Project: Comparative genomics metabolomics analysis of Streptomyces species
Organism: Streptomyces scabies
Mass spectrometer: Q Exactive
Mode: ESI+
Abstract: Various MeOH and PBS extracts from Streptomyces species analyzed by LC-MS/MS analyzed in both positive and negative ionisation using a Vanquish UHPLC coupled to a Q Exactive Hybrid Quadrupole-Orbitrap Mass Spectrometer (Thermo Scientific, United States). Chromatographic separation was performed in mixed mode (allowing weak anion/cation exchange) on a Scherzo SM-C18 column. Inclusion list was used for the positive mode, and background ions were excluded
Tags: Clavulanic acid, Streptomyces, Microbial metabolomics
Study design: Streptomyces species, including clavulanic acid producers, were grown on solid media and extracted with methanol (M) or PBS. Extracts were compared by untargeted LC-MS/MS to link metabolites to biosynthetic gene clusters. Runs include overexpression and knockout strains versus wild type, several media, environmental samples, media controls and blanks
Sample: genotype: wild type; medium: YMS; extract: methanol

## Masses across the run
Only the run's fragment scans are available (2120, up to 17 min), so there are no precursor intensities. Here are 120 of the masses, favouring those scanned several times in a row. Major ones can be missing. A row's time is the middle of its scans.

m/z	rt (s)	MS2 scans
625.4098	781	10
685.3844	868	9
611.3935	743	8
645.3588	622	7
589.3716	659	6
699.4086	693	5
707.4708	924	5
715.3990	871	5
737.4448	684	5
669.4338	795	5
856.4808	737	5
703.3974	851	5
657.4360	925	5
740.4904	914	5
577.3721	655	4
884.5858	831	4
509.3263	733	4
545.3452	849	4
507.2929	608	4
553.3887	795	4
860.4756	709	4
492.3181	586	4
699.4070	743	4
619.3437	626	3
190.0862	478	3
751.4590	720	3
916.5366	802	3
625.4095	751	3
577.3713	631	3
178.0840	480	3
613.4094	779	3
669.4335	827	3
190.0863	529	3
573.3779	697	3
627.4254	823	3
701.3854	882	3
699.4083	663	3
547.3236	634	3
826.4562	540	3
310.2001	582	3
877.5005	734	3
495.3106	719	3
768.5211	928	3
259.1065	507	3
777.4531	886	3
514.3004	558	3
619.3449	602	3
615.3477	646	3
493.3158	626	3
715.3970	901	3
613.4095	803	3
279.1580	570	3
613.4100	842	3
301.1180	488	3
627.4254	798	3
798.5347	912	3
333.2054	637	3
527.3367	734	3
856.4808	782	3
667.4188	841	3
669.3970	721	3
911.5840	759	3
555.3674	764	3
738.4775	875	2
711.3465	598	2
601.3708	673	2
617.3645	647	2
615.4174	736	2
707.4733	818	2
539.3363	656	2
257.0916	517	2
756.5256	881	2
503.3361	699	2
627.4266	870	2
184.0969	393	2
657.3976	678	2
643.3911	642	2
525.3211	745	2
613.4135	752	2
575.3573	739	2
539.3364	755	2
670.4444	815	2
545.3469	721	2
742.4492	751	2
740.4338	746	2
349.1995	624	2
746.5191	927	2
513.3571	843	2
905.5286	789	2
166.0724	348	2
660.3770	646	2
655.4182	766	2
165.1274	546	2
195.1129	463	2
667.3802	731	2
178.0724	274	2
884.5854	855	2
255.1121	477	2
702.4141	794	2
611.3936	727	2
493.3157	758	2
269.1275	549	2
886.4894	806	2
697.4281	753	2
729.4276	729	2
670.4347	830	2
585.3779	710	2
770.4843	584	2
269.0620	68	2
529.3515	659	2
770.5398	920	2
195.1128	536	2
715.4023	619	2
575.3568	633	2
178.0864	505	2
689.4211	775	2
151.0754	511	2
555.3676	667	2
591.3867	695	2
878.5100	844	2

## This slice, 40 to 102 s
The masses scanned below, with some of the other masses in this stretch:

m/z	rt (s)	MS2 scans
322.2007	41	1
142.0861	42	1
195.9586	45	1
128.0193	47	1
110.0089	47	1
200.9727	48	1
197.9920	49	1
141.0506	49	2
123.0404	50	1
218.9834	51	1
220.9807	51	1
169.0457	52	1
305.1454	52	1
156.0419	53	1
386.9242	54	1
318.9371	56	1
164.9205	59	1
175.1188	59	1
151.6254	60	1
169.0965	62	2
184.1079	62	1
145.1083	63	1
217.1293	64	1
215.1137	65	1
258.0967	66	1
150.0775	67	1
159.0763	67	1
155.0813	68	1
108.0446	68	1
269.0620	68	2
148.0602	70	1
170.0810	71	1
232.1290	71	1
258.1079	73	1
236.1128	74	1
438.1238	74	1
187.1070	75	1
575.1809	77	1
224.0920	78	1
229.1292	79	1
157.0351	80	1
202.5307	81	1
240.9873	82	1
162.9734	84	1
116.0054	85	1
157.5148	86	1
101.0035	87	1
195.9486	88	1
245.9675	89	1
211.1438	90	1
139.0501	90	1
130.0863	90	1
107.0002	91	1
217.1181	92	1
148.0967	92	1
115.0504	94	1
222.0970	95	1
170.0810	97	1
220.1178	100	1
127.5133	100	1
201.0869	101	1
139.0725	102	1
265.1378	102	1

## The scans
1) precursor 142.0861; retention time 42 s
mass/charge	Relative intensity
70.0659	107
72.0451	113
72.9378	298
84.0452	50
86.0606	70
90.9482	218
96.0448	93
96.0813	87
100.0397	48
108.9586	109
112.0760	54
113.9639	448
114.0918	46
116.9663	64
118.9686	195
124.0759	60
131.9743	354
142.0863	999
Tentative composition C7H12NO2+. Much of the strong signal is not assigned to this ion.

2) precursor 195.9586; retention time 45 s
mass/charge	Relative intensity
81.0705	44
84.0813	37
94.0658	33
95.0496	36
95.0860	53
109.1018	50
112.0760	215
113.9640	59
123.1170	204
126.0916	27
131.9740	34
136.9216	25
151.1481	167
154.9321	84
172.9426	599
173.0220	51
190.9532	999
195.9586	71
No confident formula. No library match.

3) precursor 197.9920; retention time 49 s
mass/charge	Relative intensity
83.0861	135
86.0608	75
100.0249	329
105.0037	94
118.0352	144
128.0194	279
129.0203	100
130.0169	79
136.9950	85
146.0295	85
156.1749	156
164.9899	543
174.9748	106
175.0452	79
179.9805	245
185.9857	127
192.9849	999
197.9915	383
Mass differences fit SO3 to 118.0352. No confident formula. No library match.

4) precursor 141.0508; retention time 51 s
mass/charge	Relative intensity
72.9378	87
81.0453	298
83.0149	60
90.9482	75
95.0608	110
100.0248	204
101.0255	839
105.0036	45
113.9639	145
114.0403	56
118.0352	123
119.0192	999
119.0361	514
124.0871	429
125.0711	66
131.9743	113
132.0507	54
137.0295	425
No confident formula. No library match.

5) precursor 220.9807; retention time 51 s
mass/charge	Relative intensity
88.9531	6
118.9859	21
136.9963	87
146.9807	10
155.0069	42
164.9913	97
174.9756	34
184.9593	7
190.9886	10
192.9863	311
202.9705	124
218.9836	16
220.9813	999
Likely inorganic or metal-containing ion.

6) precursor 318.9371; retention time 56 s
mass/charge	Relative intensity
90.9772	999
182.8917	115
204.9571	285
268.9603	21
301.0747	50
Likely inorganic or metal-containing ion.

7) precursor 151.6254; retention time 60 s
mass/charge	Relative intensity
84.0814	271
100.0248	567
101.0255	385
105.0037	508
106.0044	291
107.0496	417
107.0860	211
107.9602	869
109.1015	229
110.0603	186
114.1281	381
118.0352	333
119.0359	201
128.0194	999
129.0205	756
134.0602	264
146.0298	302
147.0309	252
No confident formula. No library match.

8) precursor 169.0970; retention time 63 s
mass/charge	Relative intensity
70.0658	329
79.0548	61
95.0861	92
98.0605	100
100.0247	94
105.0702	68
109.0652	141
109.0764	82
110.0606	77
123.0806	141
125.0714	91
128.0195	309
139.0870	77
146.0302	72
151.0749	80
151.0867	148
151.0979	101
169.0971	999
Likely formula C8H12N2O2 ([M+H]+, ion C8H13N2O2+).
Peaks: 70.0658: C4H8N+ (C4H5NO2 lost) | 79.0548: C6H7+ (C2H6N2O2 lost) | 95.0861: C7H11+ (CH2N2O2 lost) | 98.0605: C5H8NO+ (C3H5NO lost) | 109.0652: C7H9O+ (CH4N2O lost) | 109.0764: C6H9N2+ (C2H4O2 lost) | 110.0606: C6H8NO+ (C2H5NO lost) | 125.0714: C6H9N2O+ (C2H4O lost) | 139.0870: C7H11N2O+ (CH2O lost) | 151.0867: C8H11N2O+ (H2O lost) | 169.0971: C8H13N2O2+ (precursor)

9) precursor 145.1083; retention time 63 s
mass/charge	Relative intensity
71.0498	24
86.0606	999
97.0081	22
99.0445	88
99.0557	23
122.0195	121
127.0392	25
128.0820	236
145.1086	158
Likely 4-guanidinobutanamide, NC(=O)CCCN=C(N)N (C5H12N4O, [M+H]+).
Structure candidates for C5H12N4O [M+H]+, most likely first: 4-guanidinobutanamide, NC(=O)CCCN=C(N)N (0.79) | something else (0.21)
Peaks: 86.0606: C4H8NO+ from *CCCC(N)=O | 128.0820: C5H10N3O+ (NH3 lost) | 145.1086: C5H13N4O+ (precursor)

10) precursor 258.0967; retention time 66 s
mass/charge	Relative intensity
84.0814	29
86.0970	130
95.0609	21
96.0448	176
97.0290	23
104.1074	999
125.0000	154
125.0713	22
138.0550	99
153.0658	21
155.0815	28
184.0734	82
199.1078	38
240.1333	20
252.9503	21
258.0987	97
Tentative composition C11H16NO6+. This ion alone may not settle the call.

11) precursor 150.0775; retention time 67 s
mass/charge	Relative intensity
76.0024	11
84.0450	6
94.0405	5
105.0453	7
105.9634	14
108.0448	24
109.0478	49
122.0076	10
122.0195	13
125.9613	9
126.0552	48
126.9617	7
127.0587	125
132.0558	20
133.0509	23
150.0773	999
Tentative composition C6H8N5+.

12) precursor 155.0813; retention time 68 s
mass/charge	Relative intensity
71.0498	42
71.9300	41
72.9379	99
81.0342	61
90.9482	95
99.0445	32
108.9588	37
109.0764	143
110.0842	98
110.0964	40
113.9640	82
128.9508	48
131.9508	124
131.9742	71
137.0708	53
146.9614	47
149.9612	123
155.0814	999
Tentative composition C7H11N2O2+.

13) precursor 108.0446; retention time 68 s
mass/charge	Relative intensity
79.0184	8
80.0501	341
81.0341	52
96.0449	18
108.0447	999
Ion formula C6H6NO+; adduct and structure open.
Peaks: 80.0501: C5H6N+ (CO lost) | 81.0341: C5H5O+ (HCN lost) | 108.0447: C6H6NO+ (precursor)

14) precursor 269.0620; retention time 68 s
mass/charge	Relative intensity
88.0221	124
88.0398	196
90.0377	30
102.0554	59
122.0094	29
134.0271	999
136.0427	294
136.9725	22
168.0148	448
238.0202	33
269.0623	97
[M+H]+ of C8H16N2O4S2; best candidate, uncertain: CNC(CSSCC(NC)C(=O)O)C(=O)O. Class: Carboxylic acids and derivatives.
Structure candidates for C8H16N2O4S2 [M+H]+, most likely first: CNC(CSSCC(NC)C(=O)O)C(=O)O (0.64) | something else (0.36)
Peaks: 88.0221: C3H6NS+ | 88.0398: C3H6NO2+ | 102.0554: C4H8NO2+ | 134.0271: C4H8NO2S+ | 136.0427: C4H10NO2S+ | 168.0148: C4H10NO2S2+ | 269.0623: C8H17N2O4S2+ (precursor)

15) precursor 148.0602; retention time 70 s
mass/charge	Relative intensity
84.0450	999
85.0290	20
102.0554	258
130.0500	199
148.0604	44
[M+H]+ of C5H9NO4: glutamic acid, NC(CCC(=O)O)C(=O)O. Class: Carboxylic acids and derivatives.
Structure candidates for C5H9NO4 [M+H]+, most likely first: glutamic acid, NC(CCC(=O)O)C(=O)O (0.94) | something else (0.06)
Peaks: 84.0450: C4H6NO+ (CH2O2 + H2O lost) | 102.0554: C4H8NO2+ (CH2O2 lost) | 130.0500: C5H8NO3+ (H2O lost) | 148.0604: C5H10NO4+ (precursor)

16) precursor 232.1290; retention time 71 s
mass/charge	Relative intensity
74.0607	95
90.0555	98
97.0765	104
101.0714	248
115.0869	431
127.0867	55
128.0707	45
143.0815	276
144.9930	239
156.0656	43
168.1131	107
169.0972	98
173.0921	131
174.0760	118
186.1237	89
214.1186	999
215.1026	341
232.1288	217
Likely formula C9H17N3O4 ([M+H]+, ion C9H18N3O4+). Class: Carboxylic acids and derivatives.
Peaks: 74.0607: C3H8NO+ | 90.0555: C3H8NO2+ | 97.0765: C5H9N2+ | 101.0714: C4H9N2O+ | 115.0869: C5H11N2O+ | 127.0867: C6H11N2O+ | 128.0707: C6H10NO2+ | 143.0815: C6H11N2O2+ (C3H7NO2 lost) | 156.0656: C7H10NO3+ (C2H8N2O lost) | 168.1131: C8H14N3O+ (CH2O2 + H2O lost) | 169.0972: C8H13N2O2+ (CH5NO2 lost) | 173.0921: C7H13N2O3+ (C2H5NO lost) | 174.0760: C7H12NO4+ (C2H6N2 lost) | 186.1237: C8H16N3O2+ (CH2O2 lost) | 214.1186: C9H16N3O3+ (H2O lost) | 215.1026: C9H15N2O4+ (NH3 lost) | 232.1288: C9H18N3O4+ (precursor)

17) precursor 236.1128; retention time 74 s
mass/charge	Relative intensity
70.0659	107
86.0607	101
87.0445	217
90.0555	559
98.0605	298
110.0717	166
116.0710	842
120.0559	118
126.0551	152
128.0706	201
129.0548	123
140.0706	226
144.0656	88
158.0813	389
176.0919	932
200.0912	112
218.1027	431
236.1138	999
Likely formula C9H17NO6 ([M+H]+, ion C9H18NO6+). Class: Carboxylic acids and derivatives.
Peaks: 70.0659: C4H8N+ | 86.0607: C4H8NO+ | 87.0445: C4H7O2+ | 90.0555: C3H8NO2+ | 98.0605: C5H8NO+ | 116.0710: C5H10NO2+ | 126.0551: C6H8NO2+ | 128.0706: C6H10NO2+ | 129.0548: C6H9O3+ | 140.0706: C7H10NO2+ | 144.0656: C6H10NO3+ (C3H8O3 lost) | 158.0813: C7H12NO3+ (C2H6O3 lost) | 176.0919: C7H14NO4+ (C2H4O2 lost) | 200.0912: C9H14NO4+ (2 H2O lost) | 218.1027: C9H16NO5+ (H2O lost) | 236.1138: C9H18NO6+ (precursor)

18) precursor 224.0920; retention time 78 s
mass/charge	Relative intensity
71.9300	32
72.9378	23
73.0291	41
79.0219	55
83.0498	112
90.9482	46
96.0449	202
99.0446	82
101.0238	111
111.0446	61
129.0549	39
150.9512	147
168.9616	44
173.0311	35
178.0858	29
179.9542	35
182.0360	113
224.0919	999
Tentative composition C11H14NO4+. This ion alone may not settle the call.
Peaks: 73.0291: C3H5O2+ | 83.0498: C5H7O+ | 96.0449: C5H6NO+ | 99.0446: C5H7O2+ | 101.0238: C4H5O3+ | 111.0446: C6H7O2+ | 129.0549: C6H9O3+ (C5H5NO lost) | 178.0858: C10H12NO2+ (CH2O2 lost) | 224.0919: C11H14NO4+ (precursor)

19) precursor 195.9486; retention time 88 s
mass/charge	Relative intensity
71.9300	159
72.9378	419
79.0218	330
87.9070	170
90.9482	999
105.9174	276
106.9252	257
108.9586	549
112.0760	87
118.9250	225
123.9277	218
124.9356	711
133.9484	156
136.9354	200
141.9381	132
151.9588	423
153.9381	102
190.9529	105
Likely inorganic or metal-containing ion.

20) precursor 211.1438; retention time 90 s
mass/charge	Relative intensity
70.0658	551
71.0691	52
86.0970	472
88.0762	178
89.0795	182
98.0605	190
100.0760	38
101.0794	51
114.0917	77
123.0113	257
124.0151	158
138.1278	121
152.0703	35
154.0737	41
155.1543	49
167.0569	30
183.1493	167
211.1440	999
Tentatively Cyclo(proline-leucine), CC(C)CC1NC(=O)C2CCCN2C1=O or a related isomer (C11H18N2O2, [M+H]+). Class: Carboxylic acids and derivatives.
Peaks: 70.0658: C4H8N+ | 86.0970: C5H12N+ | 88.0762: C4H10NO+ | 98.0605: C5H8NO+ | 100.0760: C5H10NO+ | 114.0917: C6H12NO+ (C5H7NO lost) | 138.1278: C9H16N+ (C2H3NO2 lost) | 152.0703: C8H10NO2+ (C3H9N lost) | 155.1543: C9H19N2+ (C2O2 lost) | 183.1493: C10H19N2O+ (CO lost) | 211.1440: C11H19N2O2+ (precursor)

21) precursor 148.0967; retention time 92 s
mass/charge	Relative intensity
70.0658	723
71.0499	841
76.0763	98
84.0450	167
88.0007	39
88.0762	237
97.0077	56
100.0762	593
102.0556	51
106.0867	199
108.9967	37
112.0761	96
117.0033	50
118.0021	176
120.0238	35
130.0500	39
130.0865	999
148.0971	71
Ion formula C6H14NO3+; adduct and structure open.
Peaks: 70.0658: C4H8N+ (C2H6O3 lost) | 71.0499: C4H7O+ (C2H7NO2 lost) | 76.0763: C3H10NO+ (C3H4O2 lost) | 84.0450: C4H6NO+ | 88.0762: C4H10NO+ (C2H4O2 lost) | 100.0762: C5H10NO+ (CH4O2 lost) | 102.0556: C4H8NO2+ (C2H6O lost) | 106.0867: C4H12NO2+ (C2H2O lost) | 112.0761: C6H10NO+ (2 H2O lost) | 130.0865: C6H12NO2+ (H2O lost) | 148.0971: C6H14NO3+ (precursor)

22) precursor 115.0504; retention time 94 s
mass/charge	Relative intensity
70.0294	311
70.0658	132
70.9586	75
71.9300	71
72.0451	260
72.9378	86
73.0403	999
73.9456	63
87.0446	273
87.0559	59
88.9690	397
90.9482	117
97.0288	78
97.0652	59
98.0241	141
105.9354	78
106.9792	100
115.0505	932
Likely formula C4H6N2O2 ([M+H]+, ion C4H7N2O2+).
Peaks: 70.0294: C3H4NO+ (CH3NO lost) | 72.0451: C3H6NO+ (HNCO lost) | 73.0403: C2H5N2O+ (C2H2O lost) | 87.0559: C3H7N2O+ (CO lost) | 98.0241: C4H4NO2+ (NH3 lost) | 115.0505: C4H7N2O2+ (precursor)

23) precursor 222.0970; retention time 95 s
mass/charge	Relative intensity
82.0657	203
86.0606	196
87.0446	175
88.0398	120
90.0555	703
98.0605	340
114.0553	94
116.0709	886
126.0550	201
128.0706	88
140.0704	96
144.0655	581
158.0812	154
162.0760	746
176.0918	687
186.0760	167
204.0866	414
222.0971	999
Likely formula C8H15NO6 ([M+H]+, ion C8H16NO6+). Class: Carboxylic acids and derivatives.
Peaks: 82.0657: C5H8N+ | 86.0606: C4H8NO+ | 87.0446: C4H7O2+ | 88.0398: C3H6NO2+ | 90.0555: C3H8NO2+ | 98.0605: C5H8NO+ | 114.0553: C5H8NO2+ | 116.0709: C5H10NO2+ | 126.0550: C6H8NO2+ | 128.0706: C6H10NO2+ (C2H6O4 lost) | 140.0704: C7H10NO2+ | 144.0655: C6H10NO3+ (C2H6O3 lost) | 158.0812: C7H12NO3+ (CH2O2 + H2O lost) | 162.0760: C6H12NO4+ (C2H4O2 lost) | 176.0918: C7H14NO4+ (CH2O2 lost) | 186.0760: C8H12NO4+ (2 H2O lost) | 204.0866: C8H14NO5+ (H2O lost) | 222.0971: C8H16NO6+ (precursor)

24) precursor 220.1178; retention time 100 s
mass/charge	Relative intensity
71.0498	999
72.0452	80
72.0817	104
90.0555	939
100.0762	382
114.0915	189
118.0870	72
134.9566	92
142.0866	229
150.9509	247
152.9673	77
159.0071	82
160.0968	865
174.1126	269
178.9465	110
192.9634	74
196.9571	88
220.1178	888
Likely formula C9H17NO5 ([M+H]+, ion C9H18NO5+).
Structure candidates for C9H17NO5 [M+H]+, most likely first: pantothenic acid, CC(C)(CO)C(O)C(=O)NCCC(=O)O (0.26) | something else (0.74)
Peaks: 71.0498: C4H7O+ | 72.0452: C3H6NO+ | 72.0817: C4H10N+ | 90.0555: C3H8NO2+ | 100.0762: C5H10NO+ | 114.0915: C6H12NO+ | 118.0870: C5H12NO2+ | 142.0866: C7H12NO2+ (C2H6O3 lost) | 160.0968: C7H14NO3+ (C2H4O2 lost) | 174.1126: C8H16NO3+ (CH2O2 lost) | 220.1178: C9H18NO5+ (precursor)

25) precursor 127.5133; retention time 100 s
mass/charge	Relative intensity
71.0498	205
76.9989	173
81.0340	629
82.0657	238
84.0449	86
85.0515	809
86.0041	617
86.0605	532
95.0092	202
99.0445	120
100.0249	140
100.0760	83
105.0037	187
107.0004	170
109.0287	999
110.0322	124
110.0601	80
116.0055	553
No confident formula. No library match.

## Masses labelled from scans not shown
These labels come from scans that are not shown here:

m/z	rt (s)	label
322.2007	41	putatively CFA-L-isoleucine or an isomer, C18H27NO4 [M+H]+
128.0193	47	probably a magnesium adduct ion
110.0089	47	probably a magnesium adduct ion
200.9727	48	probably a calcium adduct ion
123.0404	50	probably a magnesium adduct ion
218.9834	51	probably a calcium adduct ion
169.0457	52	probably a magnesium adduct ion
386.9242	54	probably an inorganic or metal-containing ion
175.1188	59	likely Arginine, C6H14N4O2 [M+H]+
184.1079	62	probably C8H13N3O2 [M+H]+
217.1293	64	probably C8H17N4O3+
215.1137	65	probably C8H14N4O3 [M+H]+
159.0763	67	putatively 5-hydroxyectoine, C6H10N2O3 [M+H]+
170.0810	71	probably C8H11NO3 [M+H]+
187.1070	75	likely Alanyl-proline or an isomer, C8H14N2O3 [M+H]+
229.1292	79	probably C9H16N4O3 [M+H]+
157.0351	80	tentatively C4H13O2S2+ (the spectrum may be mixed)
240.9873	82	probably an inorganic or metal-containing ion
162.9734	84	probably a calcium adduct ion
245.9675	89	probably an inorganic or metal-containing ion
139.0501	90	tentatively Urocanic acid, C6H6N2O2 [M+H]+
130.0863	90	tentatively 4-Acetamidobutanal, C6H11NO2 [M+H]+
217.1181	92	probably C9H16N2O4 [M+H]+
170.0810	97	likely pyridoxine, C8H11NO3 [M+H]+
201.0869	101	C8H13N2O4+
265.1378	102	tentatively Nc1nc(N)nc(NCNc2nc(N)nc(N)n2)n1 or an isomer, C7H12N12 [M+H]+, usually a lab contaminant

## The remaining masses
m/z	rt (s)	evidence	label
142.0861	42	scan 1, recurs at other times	tentatively C7H12NO2+ (the spectrum may be mixed) (perhaps background, or a peak's tail)
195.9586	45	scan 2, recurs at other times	no label (perhaps background, or a peak's tail)
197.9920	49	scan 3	no label
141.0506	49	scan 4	no label
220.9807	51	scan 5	probably an inorganic or metal-containing ion
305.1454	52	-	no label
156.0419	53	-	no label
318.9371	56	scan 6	probably an inorganic or metal-containing ion
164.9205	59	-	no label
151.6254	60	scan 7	no label
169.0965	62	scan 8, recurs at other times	probably C8H12N2O2 [M+H]+ (perhaps background, or a peak's tail)
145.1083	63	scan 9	likely 4-guanidinobutanamide, C5H12N4O [M+H]+
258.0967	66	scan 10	tentatively C11H16NO6+
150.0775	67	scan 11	tentatively C6H8N5+
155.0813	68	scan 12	tentatively C7H11N2O2+
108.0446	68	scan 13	C6H6NO+
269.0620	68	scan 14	tentatively CNC(CSSCC(NC)C(=O)O)C(=O)O, C8H16N2O4S2 [M+H]+
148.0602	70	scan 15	glutamic acid, C5H9NO4 [M+H]+
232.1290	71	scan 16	probably C9H17N3O4 [M+H]+
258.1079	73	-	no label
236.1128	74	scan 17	probably C9H17NO6 [M+H]+
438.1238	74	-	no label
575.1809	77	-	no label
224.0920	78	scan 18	tentatively C11H14NO4+
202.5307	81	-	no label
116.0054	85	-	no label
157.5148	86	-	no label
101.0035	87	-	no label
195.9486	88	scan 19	probably an inorganic or metal-containing ion
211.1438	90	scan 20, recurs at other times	tentatively Cyclo(proline-leucine) or an isomer, C11H18N2O2 [M+H]+ (perhaps background, or a peak's tail)
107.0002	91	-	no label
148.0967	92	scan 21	C6H14NO3+
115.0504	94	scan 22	probably C4H6N2O2 [M+H]+
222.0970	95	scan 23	probably C8H15NO6 [M+H]+
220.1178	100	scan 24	probably C9H17NO5 [M+H]+
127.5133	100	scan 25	no label
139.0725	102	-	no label